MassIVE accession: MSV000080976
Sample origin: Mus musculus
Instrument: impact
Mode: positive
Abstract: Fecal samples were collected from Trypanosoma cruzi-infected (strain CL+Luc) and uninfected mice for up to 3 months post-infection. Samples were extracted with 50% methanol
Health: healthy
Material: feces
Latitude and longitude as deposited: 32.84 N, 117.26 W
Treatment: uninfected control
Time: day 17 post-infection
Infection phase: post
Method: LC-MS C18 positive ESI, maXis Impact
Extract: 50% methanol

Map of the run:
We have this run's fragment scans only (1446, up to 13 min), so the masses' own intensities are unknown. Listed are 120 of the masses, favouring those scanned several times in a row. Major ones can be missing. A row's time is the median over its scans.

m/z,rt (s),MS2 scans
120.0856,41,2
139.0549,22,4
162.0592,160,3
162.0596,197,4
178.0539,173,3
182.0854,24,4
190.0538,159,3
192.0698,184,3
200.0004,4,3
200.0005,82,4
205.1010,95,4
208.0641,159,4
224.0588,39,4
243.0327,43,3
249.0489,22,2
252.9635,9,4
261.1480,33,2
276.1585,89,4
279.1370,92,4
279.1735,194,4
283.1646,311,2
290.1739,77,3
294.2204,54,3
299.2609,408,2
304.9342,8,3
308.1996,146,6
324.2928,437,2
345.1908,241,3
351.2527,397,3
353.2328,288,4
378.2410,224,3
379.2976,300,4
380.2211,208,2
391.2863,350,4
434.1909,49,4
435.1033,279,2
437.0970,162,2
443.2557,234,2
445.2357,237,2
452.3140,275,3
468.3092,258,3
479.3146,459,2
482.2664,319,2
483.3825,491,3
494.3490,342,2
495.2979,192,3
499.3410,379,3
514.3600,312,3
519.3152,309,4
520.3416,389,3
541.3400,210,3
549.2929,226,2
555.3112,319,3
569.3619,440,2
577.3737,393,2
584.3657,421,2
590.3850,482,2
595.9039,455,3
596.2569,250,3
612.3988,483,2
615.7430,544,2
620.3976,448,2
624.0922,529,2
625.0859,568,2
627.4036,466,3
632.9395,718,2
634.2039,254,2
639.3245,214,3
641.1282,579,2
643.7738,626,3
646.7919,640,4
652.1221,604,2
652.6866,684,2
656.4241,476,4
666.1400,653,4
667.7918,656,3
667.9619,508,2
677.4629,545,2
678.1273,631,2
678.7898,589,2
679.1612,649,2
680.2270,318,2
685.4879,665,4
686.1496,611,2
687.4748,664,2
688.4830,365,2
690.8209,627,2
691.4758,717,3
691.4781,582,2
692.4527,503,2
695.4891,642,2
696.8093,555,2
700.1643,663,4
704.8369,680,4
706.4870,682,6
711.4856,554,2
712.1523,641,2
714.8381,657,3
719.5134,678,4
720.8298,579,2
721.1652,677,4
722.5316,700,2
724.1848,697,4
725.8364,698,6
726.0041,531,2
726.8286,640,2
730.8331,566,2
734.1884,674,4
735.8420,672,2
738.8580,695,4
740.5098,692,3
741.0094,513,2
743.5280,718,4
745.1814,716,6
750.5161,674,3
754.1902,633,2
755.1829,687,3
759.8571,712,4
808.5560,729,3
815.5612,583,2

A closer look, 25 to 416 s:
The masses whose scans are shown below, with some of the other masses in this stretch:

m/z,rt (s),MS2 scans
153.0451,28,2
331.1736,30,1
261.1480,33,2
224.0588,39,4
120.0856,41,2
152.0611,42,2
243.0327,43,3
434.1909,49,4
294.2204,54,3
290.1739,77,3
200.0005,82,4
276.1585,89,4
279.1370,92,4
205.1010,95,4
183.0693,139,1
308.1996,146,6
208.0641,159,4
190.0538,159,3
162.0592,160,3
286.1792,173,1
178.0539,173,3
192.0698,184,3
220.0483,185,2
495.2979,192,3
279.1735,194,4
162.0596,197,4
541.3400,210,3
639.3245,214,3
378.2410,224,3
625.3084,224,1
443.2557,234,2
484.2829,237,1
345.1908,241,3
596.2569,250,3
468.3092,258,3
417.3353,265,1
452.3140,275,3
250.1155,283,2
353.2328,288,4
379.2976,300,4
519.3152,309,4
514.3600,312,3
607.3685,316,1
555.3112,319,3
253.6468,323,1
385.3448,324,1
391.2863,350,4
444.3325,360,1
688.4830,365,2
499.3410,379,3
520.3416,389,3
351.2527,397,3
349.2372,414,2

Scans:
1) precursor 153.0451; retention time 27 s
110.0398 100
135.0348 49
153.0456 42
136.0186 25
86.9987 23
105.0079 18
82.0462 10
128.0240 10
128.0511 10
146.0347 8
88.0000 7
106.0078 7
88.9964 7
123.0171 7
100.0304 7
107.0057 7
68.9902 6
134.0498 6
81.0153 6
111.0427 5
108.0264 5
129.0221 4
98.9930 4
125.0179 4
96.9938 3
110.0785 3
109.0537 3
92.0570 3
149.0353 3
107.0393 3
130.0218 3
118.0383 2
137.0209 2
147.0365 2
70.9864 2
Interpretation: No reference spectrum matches. No formula scored well. Losses from the precursor: NH3 to 136.0186, H2O to 135.0348, HNCO to 110.0398.

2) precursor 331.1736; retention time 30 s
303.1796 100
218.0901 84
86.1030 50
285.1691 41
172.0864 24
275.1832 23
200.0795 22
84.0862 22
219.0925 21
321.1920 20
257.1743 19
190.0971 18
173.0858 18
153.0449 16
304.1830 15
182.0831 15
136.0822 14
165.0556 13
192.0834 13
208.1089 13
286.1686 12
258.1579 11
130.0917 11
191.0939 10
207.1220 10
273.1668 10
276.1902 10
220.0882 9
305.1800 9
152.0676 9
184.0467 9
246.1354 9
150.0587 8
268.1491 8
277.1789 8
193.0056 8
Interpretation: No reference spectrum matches. No formula scored well. Losses from the precursor: CO to 303.1796, CH2O2 to 285.1691, C2H2O3 to 257.1743.

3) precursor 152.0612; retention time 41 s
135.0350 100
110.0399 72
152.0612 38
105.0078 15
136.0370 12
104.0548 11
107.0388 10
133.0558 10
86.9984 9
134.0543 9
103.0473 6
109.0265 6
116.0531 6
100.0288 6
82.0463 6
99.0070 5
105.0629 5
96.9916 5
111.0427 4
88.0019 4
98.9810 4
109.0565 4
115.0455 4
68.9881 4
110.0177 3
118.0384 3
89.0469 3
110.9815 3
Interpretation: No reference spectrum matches. No formula scored well. Losses from the precursor: NH3 to 135.0350, CH3NO to 107.0388.

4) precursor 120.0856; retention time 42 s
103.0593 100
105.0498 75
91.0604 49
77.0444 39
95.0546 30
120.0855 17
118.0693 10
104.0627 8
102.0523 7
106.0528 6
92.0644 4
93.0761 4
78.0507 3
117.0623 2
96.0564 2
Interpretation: Best ion formula, uncertain: C5H14NS+. This spectrum alone may not be enough to confirm it. Much of the strong signal is not assigned to this ion.

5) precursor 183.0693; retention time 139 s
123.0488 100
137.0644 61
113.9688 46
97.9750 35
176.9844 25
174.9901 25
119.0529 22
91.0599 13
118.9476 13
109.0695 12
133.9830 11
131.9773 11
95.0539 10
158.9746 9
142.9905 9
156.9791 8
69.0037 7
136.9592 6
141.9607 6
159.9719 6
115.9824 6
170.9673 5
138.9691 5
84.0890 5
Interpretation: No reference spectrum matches. No formula scored well. Losses from the precursor: CH2O2 to 137.0644, C2H4O2 to 123.0488, CH2O2 + H2O to 119.0529, C2H2O3 to 109.0695.

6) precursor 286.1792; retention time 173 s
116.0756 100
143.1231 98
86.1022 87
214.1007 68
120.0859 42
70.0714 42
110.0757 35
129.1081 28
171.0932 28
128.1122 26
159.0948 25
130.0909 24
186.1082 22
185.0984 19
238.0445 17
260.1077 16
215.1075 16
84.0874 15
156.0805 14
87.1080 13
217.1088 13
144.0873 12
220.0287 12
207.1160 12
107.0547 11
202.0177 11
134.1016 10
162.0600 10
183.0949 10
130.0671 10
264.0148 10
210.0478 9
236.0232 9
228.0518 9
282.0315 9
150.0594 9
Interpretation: Likely formula C13H23N3O4 ([M+H]+, ion C13H24N3O4+). Much of the strong signal is not assigned to this ion.

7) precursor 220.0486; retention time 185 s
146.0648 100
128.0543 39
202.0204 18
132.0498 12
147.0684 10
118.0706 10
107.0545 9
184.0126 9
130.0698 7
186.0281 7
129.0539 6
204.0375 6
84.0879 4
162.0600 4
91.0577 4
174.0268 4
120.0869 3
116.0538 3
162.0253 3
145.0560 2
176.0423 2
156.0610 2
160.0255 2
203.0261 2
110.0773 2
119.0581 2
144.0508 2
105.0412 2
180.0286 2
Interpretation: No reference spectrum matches. Formula candidates: C8H14NO2S2+, score 0.18.

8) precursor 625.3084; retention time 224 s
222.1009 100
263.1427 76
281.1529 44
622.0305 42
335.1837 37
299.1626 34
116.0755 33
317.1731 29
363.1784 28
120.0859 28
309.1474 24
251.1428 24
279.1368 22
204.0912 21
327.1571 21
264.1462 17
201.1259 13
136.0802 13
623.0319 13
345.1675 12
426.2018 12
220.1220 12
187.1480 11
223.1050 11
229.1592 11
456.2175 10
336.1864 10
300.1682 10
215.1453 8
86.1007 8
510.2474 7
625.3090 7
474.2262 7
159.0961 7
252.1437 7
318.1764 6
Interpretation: Likely formula C29H44N4O11 ([M+H]+, ion C29H45N4O11+). Estimated probability 0.79.
Peak assignments: 510.2474 = C24H36N3O9+ | 474.2262 = C24H32N3O7+ | 426.2018 = C17H32NO11+ | 363.1784 = C15H27N2O8+ | 345.1675 = C15H25N2O7+ | 327.1571 = C15H23N2O6+ | 317.1731 = C14H25N2O6+ | 309.1474 = C15H21N2O5+ | 299.1626 = C14H23N2O5+ | 279.1368 = C14H19N2O4+ | 229.1592 = C16H21O+ | 215.1453 = C15H19O+ | 201.1259 = C9H17N2O3+ | 187.1480 = C14H19+
Possible structures for C29H44N4O11 [M+H]+ (probability): CC(C)CC(NC(=O)C(CO)NCC(=O)C(O)C(O)C(O)CO)C(=O)NC(Cc1ccccc1)C(=O)N1CCCC1C(=O)O (in silico): 0.08 | CCC(C)C(NC(=O)C(CO)NCC(=O)C(O)C(O)C(O)CO)C(=O)NC(Cc1ccccc1)C(=O)N1CCCC1C(=O)O (in silico): 0.06 | not listed: 0.86

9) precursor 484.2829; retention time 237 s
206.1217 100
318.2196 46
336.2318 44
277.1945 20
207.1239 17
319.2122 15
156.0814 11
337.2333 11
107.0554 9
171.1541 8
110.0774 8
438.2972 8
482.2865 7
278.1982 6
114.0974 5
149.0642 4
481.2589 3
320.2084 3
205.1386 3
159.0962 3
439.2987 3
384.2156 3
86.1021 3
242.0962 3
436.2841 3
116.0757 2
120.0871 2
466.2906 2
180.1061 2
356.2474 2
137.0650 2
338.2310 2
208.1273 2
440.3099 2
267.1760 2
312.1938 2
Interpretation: The ion is C27H38N3O5+. A better scan would help confirm this. Estimated probability 0.92.
Peak assignments: 318.2196 = C18H28N3O2+ | 156.0814 = C11H10N+

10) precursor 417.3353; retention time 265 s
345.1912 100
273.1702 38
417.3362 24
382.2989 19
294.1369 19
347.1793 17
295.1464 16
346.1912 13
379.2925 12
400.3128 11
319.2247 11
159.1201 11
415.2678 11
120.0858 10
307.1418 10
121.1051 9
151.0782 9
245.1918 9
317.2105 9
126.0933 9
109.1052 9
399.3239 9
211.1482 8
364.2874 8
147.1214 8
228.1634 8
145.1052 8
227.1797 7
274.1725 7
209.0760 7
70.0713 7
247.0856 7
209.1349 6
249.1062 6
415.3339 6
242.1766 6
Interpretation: Best ion formula, uncertain: C27H45O3+. A better scan would help confirm this. Much of the strong signal is not assigned to this ion.

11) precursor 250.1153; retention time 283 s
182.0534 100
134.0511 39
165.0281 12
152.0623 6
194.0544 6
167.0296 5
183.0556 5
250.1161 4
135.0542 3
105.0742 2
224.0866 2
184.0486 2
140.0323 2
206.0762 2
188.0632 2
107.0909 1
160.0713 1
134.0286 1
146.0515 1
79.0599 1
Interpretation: Best ion formula, uncertain: C11H16N5S+. A better scan would help confirm this. Much of the strong signal is not assigned to this ion.

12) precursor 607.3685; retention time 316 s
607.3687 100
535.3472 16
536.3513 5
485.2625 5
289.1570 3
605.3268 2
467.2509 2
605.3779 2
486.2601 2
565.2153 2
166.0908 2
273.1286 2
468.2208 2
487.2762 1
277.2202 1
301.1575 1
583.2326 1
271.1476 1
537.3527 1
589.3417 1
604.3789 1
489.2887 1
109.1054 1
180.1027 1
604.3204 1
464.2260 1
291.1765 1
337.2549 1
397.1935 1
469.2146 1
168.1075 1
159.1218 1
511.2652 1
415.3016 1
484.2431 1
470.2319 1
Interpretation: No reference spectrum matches. Formula candidates: C34H57O5P2+, score 0.10.

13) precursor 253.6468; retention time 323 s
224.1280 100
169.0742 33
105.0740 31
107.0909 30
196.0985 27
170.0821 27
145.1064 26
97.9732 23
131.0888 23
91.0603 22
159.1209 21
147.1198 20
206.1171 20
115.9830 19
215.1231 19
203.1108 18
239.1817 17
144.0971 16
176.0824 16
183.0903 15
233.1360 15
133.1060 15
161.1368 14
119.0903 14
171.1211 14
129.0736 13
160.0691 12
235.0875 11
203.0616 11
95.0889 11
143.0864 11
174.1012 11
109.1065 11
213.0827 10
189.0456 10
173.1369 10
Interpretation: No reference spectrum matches. No formula scored well.

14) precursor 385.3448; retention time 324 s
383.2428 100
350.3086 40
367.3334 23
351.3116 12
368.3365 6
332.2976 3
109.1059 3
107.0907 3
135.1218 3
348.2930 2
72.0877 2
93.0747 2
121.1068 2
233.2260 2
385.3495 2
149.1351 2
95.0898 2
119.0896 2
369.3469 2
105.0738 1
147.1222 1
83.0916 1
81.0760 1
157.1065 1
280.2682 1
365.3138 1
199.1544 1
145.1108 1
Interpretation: Likely formula C22H44N2O3 ([M+H]+, ion C22H45N2O3+). Much of the strong signal is not assigned to this ion.

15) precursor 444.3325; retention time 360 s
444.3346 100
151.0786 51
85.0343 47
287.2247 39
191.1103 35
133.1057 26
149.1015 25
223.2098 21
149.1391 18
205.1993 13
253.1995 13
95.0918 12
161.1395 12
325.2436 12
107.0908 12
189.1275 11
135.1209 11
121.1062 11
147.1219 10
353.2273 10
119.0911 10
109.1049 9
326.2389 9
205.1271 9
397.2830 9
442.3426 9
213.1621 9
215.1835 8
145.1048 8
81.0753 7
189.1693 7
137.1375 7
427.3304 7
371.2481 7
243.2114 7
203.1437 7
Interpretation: Best ion formula, uncertain: C24H46NO6+.

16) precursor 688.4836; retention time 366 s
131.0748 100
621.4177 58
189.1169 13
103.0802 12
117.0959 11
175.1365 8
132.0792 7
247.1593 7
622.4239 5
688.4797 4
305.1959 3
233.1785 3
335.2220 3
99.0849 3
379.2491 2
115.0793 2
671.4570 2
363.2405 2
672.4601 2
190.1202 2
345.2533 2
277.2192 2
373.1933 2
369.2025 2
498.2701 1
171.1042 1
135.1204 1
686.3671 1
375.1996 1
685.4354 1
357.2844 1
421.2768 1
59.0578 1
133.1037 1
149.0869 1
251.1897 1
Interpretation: Best ion formula, uncertain: C33H70NO13+. A better scan would help confirm this. Estimated probability 0.84.

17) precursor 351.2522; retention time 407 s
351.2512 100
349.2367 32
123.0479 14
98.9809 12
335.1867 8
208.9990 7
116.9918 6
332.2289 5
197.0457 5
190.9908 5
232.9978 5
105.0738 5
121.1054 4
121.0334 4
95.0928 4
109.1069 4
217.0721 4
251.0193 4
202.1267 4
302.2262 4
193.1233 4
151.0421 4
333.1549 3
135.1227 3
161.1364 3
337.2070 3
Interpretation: Best ion formula, uncertain: C19H36NaO4+. Another ion of the same compound would help confirm this.

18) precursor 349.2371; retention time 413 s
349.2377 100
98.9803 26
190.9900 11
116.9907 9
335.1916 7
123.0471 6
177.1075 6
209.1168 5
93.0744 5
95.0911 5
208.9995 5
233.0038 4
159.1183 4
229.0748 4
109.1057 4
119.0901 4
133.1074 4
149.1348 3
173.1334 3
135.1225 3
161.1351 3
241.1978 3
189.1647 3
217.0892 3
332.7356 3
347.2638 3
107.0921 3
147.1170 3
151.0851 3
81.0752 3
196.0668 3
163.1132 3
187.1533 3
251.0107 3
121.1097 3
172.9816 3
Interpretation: Best ion formula, uncertain: C21H33O4+. A better scan would help confirm this.

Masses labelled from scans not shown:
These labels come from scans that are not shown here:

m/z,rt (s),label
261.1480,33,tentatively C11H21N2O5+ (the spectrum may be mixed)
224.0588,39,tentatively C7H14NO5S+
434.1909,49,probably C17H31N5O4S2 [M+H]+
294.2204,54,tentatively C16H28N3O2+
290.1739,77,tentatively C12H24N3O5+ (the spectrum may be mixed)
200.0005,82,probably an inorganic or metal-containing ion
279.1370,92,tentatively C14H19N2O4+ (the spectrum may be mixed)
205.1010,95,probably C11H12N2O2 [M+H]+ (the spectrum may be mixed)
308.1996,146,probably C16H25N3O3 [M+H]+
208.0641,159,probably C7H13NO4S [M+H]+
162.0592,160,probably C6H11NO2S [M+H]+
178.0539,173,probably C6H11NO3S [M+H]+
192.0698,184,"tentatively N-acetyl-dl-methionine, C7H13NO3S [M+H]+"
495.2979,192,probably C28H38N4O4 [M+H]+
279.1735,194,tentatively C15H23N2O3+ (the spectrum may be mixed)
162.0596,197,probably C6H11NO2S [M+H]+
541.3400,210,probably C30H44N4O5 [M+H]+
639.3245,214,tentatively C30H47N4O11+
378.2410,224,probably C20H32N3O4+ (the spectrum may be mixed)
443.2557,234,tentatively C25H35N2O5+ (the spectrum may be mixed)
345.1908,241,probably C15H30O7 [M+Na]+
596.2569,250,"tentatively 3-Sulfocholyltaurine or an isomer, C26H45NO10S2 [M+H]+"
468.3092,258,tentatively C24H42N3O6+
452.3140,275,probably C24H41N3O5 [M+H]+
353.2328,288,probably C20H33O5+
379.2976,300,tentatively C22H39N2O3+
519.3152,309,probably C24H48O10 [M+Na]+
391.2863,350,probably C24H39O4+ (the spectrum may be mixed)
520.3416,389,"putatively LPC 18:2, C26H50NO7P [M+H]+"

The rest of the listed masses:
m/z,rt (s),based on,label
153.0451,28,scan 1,unknown
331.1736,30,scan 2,unknown
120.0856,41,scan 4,tentatively C5H14NS+ (the spectrum may be mixed)
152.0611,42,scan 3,unknown
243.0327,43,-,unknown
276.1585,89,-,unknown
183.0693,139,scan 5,unknown
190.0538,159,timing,probably [M+H-H2O]+ of the molecule that gives 208.0641 (C7H13NO4S)
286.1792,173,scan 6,probably C13H23N3O4 [M+H]+ (the spectrum may be mixed)
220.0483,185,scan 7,unknown
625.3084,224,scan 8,probably C29H44N4O11 [M+H]+
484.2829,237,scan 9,probably C27H38N3O5+
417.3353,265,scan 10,tentatively C27H45O3+ (the spectrum may be mixed)
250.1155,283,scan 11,tentatively C11H16N5S+ (the spectrum may be mixed)
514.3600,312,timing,probably [M+NH4]+ of the molecule that gives 519.3152 (C24H48O10)
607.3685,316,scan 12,unknown
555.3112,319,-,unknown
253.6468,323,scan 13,unknown
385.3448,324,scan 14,probably C22H44N2O3 [M+H]+ (the spectrum may be mixed)
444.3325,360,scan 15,tentatively C24H46NO6+
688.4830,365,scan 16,tentatively C33H70NO13+
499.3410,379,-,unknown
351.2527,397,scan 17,tentatively C19H36NaO4+
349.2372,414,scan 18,tentatively C21H33O4+

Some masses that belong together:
- At 159 s, 2 masses probably come from one molecule, C7H13NO4S: 208.0641 [M+H]+ and 190.0538 [M+H-H2O]+.
- At 309 s, 2 masses probably come from one molecule, C24H48O10: 519.3152 [M+Na]+ and 514.3600 [M+NH4]+.